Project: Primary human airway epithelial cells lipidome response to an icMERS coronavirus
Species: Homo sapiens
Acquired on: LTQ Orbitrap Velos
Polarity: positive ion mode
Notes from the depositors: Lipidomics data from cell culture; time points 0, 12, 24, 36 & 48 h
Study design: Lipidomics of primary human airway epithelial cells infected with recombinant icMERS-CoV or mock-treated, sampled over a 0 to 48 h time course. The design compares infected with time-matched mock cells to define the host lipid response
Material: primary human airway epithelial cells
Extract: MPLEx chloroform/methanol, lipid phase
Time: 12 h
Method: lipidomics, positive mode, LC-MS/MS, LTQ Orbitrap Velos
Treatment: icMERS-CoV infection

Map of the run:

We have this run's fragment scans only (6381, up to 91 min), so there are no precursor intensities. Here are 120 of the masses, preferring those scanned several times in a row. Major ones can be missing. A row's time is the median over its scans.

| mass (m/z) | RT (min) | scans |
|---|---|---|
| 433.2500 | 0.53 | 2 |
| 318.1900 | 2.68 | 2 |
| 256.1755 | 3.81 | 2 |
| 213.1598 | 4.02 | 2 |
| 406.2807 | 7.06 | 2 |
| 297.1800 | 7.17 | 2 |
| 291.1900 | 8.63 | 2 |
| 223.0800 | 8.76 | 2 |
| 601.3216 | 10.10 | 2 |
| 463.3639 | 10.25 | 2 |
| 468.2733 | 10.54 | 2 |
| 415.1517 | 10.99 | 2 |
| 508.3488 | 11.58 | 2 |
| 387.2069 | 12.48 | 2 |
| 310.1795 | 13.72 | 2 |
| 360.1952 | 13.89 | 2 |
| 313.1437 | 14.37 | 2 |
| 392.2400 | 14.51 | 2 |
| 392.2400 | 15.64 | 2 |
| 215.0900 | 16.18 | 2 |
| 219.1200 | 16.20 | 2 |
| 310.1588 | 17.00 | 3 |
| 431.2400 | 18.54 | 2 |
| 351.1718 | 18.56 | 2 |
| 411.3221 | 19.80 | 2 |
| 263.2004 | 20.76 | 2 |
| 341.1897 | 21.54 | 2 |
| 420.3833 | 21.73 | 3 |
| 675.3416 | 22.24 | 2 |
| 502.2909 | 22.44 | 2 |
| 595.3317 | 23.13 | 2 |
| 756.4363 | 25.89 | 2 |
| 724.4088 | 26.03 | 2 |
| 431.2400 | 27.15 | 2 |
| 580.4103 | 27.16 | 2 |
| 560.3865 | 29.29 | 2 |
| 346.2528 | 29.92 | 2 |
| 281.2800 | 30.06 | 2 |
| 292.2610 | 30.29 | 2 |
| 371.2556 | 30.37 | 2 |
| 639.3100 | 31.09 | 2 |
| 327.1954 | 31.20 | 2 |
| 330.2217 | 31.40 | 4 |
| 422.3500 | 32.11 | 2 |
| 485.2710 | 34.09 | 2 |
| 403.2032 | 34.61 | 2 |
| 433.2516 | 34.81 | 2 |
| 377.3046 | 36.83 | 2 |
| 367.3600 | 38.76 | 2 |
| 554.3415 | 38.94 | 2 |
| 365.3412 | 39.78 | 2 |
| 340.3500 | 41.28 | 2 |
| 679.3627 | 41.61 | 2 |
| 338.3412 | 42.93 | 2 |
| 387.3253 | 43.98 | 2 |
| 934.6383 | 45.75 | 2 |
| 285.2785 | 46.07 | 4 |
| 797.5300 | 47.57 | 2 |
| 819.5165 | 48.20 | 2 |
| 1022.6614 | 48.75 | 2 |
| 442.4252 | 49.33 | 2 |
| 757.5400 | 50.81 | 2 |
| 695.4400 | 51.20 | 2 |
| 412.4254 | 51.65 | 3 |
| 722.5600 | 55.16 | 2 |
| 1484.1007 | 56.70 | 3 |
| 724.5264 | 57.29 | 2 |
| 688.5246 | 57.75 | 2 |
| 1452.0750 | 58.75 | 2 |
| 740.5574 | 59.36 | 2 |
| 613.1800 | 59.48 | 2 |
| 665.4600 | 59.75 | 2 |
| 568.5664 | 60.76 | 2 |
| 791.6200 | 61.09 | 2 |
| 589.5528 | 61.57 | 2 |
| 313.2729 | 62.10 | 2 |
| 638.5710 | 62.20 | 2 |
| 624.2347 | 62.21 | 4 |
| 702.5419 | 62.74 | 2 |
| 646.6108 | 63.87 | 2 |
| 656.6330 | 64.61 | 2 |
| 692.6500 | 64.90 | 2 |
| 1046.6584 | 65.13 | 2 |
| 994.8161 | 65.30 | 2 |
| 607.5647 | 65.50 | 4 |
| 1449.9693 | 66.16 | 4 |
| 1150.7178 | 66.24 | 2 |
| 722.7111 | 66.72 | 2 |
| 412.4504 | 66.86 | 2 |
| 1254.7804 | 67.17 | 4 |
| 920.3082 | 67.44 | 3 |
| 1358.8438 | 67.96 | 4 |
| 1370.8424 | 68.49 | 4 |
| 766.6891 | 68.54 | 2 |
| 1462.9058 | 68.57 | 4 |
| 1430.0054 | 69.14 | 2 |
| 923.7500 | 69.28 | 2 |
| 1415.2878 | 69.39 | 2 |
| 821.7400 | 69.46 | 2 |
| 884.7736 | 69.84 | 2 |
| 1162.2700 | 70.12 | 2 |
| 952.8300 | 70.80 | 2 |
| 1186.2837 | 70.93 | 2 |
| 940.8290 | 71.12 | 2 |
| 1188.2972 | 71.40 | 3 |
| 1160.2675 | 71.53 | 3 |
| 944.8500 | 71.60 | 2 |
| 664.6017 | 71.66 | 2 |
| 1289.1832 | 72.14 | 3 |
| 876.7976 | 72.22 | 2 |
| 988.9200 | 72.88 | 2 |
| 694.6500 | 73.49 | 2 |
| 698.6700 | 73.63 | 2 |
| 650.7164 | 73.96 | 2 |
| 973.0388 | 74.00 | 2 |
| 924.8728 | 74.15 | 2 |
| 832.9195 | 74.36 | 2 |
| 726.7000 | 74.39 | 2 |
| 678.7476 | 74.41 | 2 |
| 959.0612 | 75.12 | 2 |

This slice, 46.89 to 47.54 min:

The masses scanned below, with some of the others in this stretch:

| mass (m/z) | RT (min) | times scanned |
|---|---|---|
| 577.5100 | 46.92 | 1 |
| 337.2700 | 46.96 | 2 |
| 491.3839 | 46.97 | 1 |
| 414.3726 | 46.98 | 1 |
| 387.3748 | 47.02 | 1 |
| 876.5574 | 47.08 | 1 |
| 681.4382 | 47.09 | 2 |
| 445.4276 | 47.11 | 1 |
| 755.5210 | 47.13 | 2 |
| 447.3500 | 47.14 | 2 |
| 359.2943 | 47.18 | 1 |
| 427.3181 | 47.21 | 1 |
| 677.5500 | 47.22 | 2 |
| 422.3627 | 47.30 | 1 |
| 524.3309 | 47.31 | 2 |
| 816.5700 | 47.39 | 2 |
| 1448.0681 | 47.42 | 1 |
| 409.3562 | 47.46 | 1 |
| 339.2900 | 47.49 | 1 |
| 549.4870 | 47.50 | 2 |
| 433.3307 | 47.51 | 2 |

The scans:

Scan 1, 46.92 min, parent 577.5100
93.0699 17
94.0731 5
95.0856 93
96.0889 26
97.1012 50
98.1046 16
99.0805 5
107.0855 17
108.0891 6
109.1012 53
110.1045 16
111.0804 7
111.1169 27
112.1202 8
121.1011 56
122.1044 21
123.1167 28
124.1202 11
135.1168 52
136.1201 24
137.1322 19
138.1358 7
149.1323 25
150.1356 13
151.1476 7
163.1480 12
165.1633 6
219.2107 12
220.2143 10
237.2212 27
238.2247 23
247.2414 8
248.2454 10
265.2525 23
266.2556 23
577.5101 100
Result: Formula candidates: C37H70O2P+, score 0.81. Small ions: 165.1633 C12H21+, 163.1480 C12H19+, 151.1476 C11H19+, 149.1323 C11H17+, 137.1322 C10H17+, 135.1168 C10H15+, 123.1167 C9H15+, 121.1011 C9H13+, 111.1169 C8H15+, 109.1012 C8H13+, 107.0855 C8H11+, 97.1012 C7H13+, 95.0856 C7H11+, 93.0699 C7H9+.

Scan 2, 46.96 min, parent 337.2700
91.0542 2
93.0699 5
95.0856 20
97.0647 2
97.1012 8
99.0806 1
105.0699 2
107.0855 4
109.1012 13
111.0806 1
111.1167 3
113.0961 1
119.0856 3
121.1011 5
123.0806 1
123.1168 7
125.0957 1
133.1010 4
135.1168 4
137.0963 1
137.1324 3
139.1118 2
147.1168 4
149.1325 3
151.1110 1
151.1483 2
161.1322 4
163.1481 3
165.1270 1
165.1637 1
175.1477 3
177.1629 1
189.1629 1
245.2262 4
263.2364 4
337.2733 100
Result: Small ions: 137.1324 C10H17+, 137.0963 C9H13O+, 135.1168 C10H15+, 133.1010 C10H13+, 123.1168 C9H15+, 123.0806 C8H11O+, 121.1011 C9H13+, 119.0856 C9H11+, 111.1167 C8H15+, 111.0806 C7H11O+, 109.1012 C8H13+, 107.0855 C8H11+, 105.0699 C8H9+, 97.1012 C7H13+, 95.0856 C7H11+, 93.0699 C7H9+, 91.0542 C7H7+.

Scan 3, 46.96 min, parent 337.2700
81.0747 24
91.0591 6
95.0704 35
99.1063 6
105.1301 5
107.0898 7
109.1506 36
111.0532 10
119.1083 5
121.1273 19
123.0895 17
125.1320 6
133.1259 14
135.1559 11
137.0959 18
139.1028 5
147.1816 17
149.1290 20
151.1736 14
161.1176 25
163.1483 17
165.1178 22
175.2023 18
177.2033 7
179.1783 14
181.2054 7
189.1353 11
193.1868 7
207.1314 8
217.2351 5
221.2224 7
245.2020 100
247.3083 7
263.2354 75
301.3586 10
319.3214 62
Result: Small ions: 161.1176 C8H17O3+, 125.1320 C9H17+.

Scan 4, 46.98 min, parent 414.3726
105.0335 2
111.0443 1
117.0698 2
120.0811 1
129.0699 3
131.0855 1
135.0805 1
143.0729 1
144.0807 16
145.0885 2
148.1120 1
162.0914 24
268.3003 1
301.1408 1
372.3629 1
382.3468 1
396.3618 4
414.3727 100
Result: Ion formula C28H48NO+; adduct and structure open. Confidence 0.99. Class: Benzene and substituted derivatives.
Chance of each structure for C28H47NO [M+H]+:
- 3-(octadecylamino)-1-phenylbut-2-en-1-one, CCCCCCCCCCCCCCCCCCNC(C)=CC(=O)c1ccccc1 (19%)
- not listed (81%)
Annotated peaks:
- m/z 414.3727 C28H48NO+ (precursor)
- m/z 396.3618 C28H46N+ (H2O lost)
- m/z 372.3629 C26H46N+ (C2H2O lost)
- m/z 162.0914 C10H12NO+
- m/z 144.0807 C10H10N+
- m/z 131.0855 C10H11+
- m/z 129.0699 C10H9+
- m/z 117.0698 C9H9+
- m/z 105.0335 C7H5O+

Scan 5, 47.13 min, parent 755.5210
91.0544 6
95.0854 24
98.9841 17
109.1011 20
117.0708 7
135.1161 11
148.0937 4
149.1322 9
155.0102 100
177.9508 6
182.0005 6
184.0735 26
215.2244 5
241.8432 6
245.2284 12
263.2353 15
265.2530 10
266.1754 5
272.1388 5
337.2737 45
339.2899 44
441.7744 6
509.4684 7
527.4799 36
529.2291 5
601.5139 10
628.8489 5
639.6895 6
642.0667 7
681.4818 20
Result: Best ion formula, uncertain: C42H76O9P+.
Annotated peaks:
- m/z 681.4818 C39H70O7P+ (C3H6O2 lost)
- m/z 527.4799 C36H63O2+
- m/z 339.2899 C21H39O3+
- m/z 337.2737 C21H37O3+
- m/z 265.2530 C18H33O+
- m/z 263.2353 C18H31O+
- m/z 155.0102 C3H8O5P+
- m/z 149.1322 C11H17+
- m/z 135.1161 C10H15+
- m/z 117.0708 C9H9+
- m/z 109.1011 C8H13+
- m/z 98.9841 H4O4P+
- m/z 95.0854 C7H11+
- m/z 91.0544 C7H7+

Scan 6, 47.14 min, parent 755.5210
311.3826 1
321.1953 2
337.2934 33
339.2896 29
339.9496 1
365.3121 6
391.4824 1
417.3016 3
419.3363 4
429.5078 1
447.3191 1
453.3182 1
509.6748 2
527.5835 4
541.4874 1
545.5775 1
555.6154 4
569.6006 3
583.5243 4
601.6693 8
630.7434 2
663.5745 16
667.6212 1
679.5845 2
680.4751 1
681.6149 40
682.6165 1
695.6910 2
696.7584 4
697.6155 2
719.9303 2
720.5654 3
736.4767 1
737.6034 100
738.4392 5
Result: Best ion formula, uncertain: C42H76O9P+. Some main peaks are unassigned, so the spectrum may be mixed.

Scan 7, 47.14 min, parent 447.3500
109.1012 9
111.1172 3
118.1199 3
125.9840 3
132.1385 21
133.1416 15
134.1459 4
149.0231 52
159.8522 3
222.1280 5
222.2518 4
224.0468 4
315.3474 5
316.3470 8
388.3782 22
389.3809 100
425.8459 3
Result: Small ions: 132.1385 C7H18NO+, 109.1012 C8H13+.

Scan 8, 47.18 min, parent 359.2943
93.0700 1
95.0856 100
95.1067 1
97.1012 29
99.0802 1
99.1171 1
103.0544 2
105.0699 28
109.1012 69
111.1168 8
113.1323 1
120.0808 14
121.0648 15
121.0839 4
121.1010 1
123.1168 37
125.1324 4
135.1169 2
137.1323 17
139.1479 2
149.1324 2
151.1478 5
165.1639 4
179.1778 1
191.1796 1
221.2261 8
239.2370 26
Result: Formula candidates: C24H39O2+, score 0.73. Assuming C24H39O2+: fragment formulas: 239.2370 C16H31O+, 221.2261 C16H29+, 165.1639 C12H21+, 151.1478 C11H19+, 137.1323 C10H17+, 125.1324 C9H17+, 123.1168 C9H15+, 121.0648 C8H9O+, 111.1168 C8H15+, 109.1012 C8H13+, 105.0699 C8H9+, 97.1012 C7H13+, 95.0856 C7H11+.

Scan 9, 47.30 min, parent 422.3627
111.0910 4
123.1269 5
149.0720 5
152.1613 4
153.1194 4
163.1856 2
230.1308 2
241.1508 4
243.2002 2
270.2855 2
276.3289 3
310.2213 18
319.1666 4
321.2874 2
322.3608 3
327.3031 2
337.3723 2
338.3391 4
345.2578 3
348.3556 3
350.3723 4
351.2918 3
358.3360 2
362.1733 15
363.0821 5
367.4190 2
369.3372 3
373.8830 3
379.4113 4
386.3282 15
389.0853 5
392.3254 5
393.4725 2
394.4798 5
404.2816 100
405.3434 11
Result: Best ion formula, uncertain: C26H48NO3+. This scan alone may not settle the call. Some main peaks are unassigned, so the spectrum may be mixed.

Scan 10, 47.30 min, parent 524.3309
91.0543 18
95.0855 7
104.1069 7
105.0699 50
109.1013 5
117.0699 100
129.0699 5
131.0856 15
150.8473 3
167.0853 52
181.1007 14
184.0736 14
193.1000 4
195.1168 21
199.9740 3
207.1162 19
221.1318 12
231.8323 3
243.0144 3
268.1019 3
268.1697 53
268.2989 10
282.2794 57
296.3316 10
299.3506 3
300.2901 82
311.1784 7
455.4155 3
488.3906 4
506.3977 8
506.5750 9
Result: Formula candidates: C25H51NO8P+, score 0.09. Small ions: 131.0856 C10H11+, 129.0699 C10H9+, 117.0699 C9H9+, 109.1013 C8H13+, 105.0699 C8H9+, 104.1069 C5H14NO+, 95.0855 C7H11+, 91.0543 C7H7+.

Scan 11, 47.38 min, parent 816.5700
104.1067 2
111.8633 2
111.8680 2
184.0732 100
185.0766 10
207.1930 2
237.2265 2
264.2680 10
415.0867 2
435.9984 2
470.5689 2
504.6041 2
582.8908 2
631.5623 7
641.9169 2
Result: Lipid PS 38:2 (C44H82NO10P, [M+H]+); chains and positions are not fixed. Confidence 0.92.
Annotated peaks:
- m/z 631.5623 C41H75O4+
- m/z 264.2680 C18H34N+
- m/z 184.0732 C5H15NO4P+

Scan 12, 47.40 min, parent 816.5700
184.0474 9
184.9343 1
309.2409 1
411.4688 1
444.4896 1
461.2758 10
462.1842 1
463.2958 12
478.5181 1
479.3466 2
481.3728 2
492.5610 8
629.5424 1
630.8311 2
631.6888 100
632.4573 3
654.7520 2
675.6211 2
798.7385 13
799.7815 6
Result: Ion formula C44H83NO10P+; adduct and structure open. This scan alone may not settle the call. Some main peaks are unassigned, so the spectrum may be mixed.

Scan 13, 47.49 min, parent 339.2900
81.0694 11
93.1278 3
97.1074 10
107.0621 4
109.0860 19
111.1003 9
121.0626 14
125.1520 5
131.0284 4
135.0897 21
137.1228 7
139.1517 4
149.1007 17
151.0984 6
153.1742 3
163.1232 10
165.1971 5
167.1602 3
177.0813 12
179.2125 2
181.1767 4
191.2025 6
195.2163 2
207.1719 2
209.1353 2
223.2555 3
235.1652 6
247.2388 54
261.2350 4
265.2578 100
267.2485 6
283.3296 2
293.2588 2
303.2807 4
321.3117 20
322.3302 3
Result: Small ions: 81.0694 C6H9+.

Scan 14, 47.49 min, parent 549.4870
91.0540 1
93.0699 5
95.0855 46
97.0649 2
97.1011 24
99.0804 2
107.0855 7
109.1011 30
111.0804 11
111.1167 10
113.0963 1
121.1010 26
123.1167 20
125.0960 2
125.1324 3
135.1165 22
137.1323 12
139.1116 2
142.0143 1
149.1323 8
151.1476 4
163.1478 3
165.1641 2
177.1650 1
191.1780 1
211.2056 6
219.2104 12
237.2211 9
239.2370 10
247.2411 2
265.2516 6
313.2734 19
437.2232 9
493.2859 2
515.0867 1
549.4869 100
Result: Ion C35H65O4+, likely [M+H-H2O]+ of C35H66O5; structure open. Confidence 0.91. Class: Glycerolipids.
Annotated peaks:
- m/z 549.4869 C35H65O4+ (precursor)
- m/z 313.2734 C19H37O3+
- m/z 265.2516 C18H33O+
- m/z 239.2370 C16H31O+
- m/z 237.2211 C16H29O+
- m/z 219.2104 C16H27+
- m/z 211.2056 C14H27O+
- m/z 163.1478 C12H19+
- m/z 151.1476 C11H19+
- m/z 149.1323 C11H17+
- m/z 139.1116 C9H15O+
- m/z 137.1323 C10H17+
- m/z 135.1165 C10H15+
- m/z 125.1324 C9H17+
- m/z 125.0960 C8H13O+
- m/z 123.1167 C9H15+
- m/z 121.1010 C9H13+
- m/z 111.1167 C8H15+
- m/z 111.0804 C7H11O+
- m/z 109.1011 C8H13+
- m/z 107.0855 C8H11+
- m/z 97.1011 C7H13+
- m/z 95.0855 C7H11+
- m/z 93.0699 C7H9+

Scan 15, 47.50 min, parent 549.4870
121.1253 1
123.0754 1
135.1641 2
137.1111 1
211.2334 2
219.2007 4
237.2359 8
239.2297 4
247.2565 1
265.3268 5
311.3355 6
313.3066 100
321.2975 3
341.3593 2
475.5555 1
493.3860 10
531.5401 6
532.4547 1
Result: Ion formula C35H65O4+; adduct and structure open. This scan alone may not settle the call. Some main peaks are unassigned, so the spectrum may be mixed.

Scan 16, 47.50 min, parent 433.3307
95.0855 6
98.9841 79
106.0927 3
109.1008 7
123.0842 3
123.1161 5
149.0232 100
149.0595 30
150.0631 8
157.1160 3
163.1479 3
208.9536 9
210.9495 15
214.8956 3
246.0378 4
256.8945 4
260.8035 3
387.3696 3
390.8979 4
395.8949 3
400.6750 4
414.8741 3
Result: Best ion formula, uncertain: C27H45O4+. Confidence 0.58.
Chance of each structure for C27H44O4 [M+H]+:
- 2-O-decyl 1-O-nonyl benzene-1,2-dicarboxylate, CCCCCCCCCCOC(=O)c1ccccc1C(=O)OCCCCCCCCC (16%)
- not listed (84%)
Annotated peaks:
- m/z 149.0595 C9H9O2+
- m/z 149.0232 C8H5O3+
- m/z 123.1161 C9H15+
- m/z 109.1008 C8H13+
- m/z 95.0855 C7H11+

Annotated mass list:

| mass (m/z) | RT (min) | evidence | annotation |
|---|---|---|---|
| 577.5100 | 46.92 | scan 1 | not assigned |
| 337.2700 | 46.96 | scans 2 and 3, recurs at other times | not assigned (perhaps background, or a peak's tail) |
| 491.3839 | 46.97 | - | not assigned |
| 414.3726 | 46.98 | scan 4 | C28H48NO+ |
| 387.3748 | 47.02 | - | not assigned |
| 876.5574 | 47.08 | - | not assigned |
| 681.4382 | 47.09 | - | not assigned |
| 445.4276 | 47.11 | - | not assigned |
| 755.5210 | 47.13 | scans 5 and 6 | tentatively C42H76O9P+ |
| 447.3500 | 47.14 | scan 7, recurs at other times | not assigned (perhaps background, or a peak's tail) |
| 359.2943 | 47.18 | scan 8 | not assigned |
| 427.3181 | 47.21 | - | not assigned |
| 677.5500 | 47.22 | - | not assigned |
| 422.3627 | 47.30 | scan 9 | tentatively C26H48NO3+ (the spectrum may be mixed) |
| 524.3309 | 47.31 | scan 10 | not assigned |
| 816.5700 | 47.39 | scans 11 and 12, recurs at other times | PS 38:2, C44H82NO10P [M+H]+ (perhaps background, or a peak's tail) |
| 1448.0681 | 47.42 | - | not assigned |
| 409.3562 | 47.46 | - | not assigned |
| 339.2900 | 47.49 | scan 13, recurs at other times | not assigned (perhaps background, or a peak's tail) |
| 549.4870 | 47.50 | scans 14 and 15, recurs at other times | probably C35H66O5 [M+H-H2O]+ (perhaps background, or a peak's tail) |
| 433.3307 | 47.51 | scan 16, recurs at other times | tentatively C27H45O4+ (perhaps background, or a peak's tail) |